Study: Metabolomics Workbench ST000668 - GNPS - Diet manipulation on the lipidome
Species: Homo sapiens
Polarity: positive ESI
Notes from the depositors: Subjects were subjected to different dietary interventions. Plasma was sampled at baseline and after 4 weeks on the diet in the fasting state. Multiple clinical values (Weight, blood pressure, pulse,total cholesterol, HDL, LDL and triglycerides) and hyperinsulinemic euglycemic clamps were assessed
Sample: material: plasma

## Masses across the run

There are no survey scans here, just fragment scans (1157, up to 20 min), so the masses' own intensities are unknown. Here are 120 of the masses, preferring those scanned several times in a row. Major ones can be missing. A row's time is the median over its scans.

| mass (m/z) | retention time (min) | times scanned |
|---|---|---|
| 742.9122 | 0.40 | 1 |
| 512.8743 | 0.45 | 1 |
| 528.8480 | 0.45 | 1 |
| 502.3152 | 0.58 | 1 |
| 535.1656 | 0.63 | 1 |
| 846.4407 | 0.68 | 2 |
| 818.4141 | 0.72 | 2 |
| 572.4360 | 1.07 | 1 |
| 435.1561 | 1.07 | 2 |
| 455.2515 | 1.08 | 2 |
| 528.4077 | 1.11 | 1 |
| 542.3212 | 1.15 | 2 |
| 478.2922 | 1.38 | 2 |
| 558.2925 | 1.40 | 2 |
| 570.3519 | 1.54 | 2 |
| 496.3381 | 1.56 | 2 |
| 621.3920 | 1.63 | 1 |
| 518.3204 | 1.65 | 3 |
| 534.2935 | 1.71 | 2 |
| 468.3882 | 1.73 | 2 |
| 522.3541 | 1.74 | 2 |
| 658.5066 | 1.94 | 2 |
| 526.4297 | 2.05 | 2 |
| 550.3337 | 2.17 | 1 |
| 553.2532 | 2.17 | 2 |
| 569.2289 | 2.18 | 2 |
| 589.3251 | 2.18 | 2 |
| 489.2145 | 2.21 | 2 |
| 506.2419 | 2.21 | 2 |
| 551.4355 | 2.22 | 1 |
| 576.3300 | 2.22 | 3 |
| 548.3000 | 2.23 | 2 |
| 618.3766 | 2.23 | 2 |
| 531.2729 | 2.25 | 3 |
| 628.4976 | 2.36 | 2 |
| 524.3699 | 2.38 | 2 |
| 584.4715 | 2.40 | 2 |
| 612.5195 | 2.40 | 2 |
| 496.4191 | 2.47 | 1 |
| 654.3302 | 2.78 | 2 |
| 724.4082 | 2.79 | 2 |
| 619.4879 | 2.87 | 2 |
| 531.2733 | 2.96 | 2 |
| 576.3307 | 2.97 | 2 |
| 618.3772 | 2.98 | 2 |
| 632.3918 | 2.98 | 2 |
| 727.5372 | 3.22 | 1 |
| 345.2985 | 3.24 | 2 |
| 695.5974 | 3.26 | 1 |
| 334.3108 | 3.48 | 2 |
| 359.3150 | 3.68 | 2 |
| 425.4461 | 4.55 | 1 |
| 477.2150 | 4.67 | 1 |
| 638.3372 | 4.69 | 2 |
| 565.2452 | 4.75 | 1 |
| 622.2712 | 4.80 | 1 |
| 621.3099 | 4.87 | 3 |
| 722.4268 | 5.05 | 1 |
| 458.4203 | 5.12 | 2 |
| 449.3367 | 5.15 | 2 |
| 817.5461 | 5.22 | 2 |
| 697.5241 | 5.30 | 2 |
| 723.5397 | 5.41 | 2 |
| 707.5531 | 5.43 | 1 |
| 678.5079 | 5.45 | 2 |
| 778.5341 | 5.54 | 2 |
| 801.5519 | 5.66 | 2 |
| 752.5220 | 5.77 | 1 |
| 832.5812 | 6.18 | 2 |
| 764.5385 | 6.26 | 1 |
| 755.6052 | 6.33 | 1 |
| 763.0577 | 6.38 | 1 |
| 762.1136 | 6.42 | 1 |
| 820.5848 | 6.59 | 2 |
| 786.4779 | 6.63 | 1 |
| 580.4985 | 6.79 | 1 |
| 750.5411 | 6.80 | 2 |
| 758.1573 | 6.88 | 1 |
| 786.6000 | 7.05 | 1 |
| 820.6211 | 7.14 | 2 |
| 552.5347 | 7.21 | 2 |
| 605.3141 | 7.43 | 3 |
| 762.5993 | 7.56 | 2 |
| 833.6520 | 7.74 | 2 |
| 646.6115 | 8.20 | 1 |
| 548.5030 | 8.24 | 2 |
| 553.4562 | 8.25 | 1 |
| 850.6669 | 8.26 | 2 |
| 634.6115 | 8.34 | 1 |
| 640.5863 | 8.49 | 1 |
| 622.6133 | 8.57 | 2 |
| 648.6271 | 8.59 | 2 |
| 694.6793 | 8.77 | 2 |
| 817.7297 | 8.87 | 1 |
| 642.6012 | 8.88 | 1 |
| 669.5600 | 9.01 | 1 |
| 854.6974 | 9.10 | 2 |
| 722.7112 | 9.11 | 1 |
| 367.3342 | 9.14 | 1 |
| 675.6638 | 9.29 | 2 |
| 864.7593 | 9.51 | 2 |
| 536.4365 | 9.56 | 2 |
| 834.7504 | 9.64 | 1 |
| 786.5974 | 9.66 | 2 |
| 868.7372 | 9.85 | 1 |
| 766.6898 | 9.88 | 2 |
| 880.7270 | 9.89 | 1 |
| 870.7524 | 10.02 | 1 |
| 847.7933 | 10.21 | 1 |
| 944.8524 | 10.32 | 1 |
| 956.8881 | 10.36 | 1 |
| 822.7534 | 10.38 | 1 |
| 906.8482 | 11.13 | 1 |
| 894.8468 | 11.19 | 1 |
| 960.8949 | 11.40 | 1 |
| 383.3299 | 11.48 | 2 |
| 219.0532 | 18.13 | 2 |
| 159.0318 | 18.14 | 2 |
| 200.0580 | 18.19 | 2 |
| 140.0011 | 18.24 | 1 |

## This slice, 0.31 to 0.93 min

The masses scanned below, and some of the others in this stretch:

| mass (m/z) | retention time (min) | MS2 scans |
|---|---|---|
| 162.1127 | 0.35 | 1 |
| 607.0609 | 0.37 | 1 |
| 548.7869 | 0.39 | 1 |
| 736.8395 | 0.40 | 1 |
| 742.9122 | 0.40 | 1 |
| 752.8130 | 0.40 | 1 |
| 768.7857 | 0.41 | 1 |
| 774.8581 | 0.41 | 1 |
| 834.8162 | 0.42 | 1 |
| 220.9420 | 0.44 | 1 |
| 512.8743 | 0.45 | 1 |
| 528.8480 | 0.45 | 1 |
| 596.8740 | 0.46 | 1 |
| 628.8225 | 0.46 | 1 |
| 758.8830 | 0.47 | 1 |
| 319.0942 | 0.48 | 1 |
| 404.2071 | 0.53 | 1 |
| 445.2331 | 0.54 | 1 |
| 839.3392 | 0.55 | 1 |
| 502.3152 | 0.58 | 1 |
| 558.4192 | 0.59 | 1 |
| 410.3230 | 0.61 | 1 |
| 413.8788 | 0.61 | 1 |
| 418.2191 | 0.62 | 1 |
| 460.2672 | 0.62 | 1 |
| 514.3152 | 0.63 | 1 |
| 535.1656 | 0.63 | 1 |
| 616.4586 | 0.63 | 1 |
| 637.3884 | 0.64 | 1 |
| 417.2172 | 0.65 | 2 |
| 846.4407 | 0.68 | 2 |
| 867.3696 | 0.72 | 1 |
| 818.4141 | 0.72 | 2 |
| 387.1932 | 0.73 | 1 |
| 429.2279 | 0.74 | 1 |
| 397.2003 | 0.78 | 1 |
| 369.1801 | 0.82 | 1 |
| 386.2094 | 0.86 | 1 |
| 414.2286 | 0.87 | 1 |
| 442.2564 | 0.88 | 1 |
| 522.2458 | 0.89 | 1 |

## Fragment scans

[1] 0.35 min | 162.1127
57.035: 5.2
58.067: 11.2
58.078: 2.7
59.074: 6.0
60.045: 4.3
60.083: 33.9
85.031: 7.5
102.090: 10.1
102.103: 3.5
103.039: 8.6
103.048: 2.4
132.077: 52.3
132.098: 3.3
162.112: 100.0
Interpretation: The ion is C7H16NO3+. Likely class: Organonitrogen compounds.
Peaks:
60.045 C2H6NO+ (C5H10O2 lost)
102.090 C5H12NO+ (C2H4O2 lost)
103.039 C4H7O3+ (C3H9N lost)
162.112 C7H16NO3+ precursor

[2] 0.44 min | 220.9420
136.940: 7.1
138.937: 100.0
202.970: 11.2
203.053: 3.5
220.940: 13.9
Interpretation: Reads as inorganic or metal-containing ion.

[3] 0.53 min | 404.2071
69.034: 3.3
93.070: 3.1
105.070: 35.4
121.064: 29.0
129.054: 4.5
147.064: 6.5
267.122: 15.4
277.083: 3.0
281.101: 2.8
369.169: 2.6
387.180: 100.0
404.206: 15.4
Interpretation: Ion C22H30NO6+, likely [M+NH4]+ of C22H26O6; structure open.
Peaks:
105.070 C8H9+
121.064 C8H9O+
129.054 C6H9O3+
147.064 C6H11O4+
267.122 C14H19O5+ (C8H11NO lost)
387.180 C22H27O6+ (NH3 lost)
404.206 C22H30NO6+ precursor
Chance of each structure for C22H26O6 [M+NH4]+:
Cc1ccc(C2OC3COC(c4ccc(C)cc4)OC3C(C(O)CO)O2)cc1: 47%
Cc1cccc(C2OC3COC(c4cccc(C)c4)OC3C(C(O)CO)O2)c1: 6%
Cc1ccccc1C1OC2COC(c3ccccc3C)OC2C(C(O)CO)O1: 5%
Cc1ccc(C2OCC(C3OC(c4ccc(C)cc4)OC3C(O)CO)O2)cc1: 4%
none of these: 38%

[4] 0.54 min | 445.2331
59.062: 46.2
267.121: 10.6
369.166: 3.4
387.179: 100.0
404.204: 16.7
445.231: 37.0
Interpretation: The ion is C24H33N2O6+. Another ion of the same compound would help confirm this.
Peaks:
267.121 C14H19O5+ (C10H14N2O lost)
387.179 C22H27O6+ (C2H6N2 lost)
404.204 C22H30NO6+ (C2H3N lost)
445.231 C24H33N2O6+ precursor

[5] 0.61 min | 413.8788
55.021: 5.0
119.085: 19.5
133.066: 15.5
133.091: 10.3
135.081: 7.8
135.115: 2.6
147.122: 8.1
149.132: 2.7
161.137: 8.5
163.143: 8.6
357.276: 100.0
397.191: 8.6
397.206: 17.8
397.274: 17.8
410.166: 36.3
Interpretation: By mass alone: 163.143 C7H19N2O2+, 135.081 C9H11O+, 119.085 C9H11+.

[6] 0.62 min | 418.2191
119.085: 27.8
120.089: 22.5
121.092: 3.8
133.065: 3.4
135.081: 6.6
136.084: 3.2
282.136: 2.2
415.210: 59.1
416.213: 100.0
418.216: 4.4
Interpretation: By mass alone: 135.081 C9H11O+, 119.085 C9H11+.

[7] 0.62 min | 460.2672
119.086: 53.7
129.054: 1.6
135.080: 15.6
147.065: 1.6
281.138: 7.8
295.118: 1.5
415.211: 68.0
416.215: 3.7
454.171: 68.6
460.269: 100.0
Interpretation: Ion formula probably C26H38NO6+.
Peaks:
119.086 C9H11+
135.080 C9H11O+
281.138 C15H21O5+ (C11H17NO lost)
415.211 C24H31O6+ (C2H7N lost)
460.269 C26H38NO6+ precursor

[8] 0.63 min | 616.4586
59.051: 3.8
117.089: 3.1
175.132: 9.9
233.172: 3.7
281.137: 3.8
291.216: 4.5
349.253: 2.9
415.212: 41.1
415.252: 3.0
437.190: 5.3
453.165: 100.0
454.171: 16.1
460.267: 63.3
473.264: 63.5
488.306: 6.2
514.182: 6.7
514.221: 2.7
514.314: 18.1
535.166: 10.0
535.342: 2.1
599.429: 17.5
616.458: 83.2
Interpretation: Ion formula probably C30H66NO11+. This scan alone may not settle the call. Some main peaks are unassigned, so the spectrum may be mixed.

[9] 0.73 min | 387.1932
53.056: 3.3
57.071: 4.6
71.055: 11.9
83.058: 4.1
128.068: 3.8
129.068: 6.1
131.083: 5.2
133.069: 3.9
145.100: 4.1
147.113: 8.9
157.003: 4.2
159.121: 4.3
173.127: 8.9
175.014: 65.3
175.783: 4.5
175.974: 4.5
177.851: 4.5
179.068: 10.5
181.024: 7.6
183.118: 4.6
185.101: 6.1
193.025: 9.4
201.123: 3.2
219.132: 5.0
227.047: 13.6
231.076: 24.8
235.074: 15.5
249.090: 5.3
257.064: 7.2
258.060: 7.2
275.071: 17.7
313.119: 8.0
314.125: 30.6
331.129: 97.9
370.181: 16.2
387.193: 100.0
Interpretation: Losses from the precursor: C4H8 to 331.129. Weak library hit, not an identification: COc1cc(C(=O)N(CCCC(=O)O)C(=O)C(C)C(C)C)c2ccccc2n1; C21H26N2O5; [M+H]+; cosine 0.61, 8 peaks.

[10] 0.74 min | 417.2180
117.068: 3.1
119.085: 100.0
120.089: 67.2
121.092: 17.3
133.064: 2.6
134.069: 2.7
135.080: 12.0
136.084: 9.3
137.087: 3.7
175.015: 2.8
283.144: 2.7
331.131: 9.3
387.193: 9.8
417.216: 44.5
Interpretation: By mass alone: 119.085 C9H11+. Formula candidates: C26H29N2O3+ 0.10.

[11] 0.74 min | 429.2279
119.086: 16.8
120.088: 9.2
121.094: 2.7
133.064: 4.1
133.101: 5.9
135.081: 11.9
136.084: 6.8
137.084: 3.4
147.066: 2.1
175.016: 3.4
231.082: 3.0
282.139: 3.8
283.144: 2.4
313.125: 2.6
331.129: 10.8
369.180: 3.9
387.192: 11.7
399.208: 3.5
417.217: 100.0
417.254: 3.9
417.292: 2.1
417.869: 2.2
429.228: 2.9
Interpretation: Ion formula probably C25H33O6+. This scan alone may not settle the call. Some main peaks are unassigned, so the spectrum may be mixed.

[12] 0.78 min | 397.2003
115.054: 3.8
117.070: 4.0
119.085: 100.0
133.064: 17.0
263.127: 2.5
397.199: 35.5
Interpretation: The ion is C24H29O5+.
Peaks:
117.070 C9H9+
119.085 C9H11+
133.064 C9H9O+
397.199 C24H29O5+ precursor
Chance of each structure for C24H30O6 [M+H-H2O]+:
Dimethyldibenzylidene sorbitol, Cc1ccc(C2OC3COC(c4ccc(C)c(C)c4)OC3C(C(O)CO)O2)cc1C: 21%
Cc1ccc(C)c(C2OC3COC(c4cc(C)ccc4C)OC3C(C(O)CO)O2)c1: 7%
none of these: 72%

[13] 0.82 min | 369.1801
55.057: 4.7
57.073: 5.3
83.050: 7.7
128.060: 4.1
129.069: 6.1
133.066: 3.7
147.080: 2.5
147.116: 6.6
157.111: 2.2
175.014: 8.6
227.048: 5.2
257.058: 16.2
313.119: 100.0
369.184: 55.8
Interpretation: Losses from the precursor: C4H8 to 313.119. By mass alone: 147.116 C11H15+, 83.050 C5H7O+.

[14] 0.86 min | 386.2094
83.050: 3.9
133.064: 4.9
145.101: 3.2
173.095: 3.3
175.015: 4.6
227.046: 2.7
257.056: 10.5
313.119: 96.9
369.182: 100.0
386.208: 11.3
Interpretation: Ion formula probably C19H33NO5P+.
Peaks:
133.064 C9H9O+
175.015 C6H8O4P+
257.056 C11H14O5P+ (C8H19N lost)
313.119 C15H22O5P+ (C4H11N lost)
369.182 C19H30O5P+ (NH3 lost)
386.208 C19H33NO5P+ precursor

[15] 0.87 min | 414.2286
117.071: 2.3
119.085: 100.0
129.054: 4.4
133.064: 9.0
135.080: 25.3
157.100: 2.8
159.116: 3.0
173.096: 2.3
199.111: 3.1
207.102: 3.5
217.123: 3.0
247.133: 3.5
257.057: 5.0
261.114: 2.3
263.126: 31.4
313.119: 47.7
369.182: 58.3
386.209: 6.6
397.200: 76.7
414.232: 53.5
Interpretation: Losses from the precursor: NH3 to 397.200. By mass alone: 119.085 C9H11+.

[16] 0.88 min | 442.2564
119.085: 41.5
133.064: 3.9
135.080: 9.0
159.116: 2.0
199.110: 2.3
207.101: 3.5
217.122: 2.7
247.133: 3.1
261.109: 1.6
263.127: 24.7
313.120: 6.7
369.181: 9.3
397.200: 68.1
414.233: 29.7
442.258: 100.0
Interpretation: Ion formula probably C26H36NO5+.
Peaks:
119.085 C9H11+
133.064 C9H9O+
135.080 C9H11O+
207.101 C12H15O3+
247.133 C15H19O3+ (C11H17NO2 lost)
263.127 C15H19O4+ (C11H17NO lost)
397.200 C24H29O5+ (C2H7N lost)
442.258 C26H36NO5+ precursor

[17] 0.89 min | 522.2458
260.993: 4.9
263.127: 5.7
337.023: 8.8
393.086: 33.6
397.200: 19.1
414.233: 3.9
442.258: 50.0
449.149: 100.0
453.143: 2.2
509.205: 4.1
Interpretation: Formula candidates: C25H41NNaO7S+ 0.17; C30H36NO7+ 0.16.

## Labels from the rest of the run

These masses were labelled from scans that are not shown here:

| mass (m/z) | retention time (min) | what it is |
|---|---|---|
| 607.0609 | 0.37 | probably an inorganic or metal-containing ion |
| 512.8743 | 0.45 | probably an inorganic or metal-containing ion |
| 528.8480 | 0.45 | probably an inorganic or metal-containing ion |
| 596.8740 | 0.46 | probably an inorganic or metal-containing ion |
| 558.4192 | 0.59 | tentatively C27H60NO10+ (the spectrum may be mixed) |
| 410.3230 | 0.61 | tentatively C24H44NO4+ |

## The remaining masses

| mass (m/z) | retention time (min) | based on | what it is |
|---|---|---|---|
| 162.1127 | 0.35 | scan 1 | C7H16NO3+ |
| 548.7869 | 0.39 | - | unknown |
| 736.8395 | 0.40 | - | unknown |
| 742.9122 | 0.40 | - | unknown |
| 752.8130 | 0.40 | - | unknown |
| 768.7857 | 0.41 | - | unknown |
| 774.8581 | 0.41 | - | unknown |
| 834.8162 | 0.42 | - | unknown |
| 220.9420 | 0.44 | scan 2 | probably an inorganic or metal-containing ion |
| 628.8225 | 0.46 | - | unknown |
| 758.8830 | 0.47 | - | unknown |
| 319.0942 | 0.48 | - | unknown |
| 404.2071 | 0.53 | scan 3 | probably C22H26O6 [M+NH4]+ |
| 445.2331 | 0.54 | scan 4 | probably C24H33N2O6+ |
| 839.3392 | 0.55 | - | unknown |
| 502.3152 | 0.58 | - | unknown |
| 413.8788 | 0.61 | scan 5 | unknown |
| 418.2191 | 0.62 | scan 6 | unknown |
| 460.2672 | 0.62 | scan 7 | tentatively C26H38NO6+ |
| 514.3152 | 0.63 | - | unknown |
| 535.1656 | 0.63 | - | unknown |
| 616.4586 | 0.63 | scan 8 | tentatively C30H66NO11+ (the spectrum may be mixed) |
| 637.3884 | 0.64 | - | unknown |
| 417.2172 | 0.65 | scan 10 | unknown |
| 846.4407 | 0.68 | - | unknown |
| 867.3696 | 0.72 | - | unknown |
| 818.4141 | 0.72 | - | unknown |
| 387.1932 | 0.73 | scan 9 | unknown |
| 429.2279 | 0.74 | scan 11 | tentatively C25H33O6+ (the spectrum may be mixed) |
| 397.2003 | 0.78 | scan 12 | C24H29O5+ |
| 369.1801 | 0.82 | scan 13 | unknown |
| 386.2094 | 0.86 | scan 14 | tentatively C19H33NO5P+ |
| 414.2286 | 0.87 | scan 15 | unknown |
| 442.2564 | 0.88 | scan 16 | tentatively C26H36NO5+ |
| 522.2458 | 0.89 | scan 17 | unknown |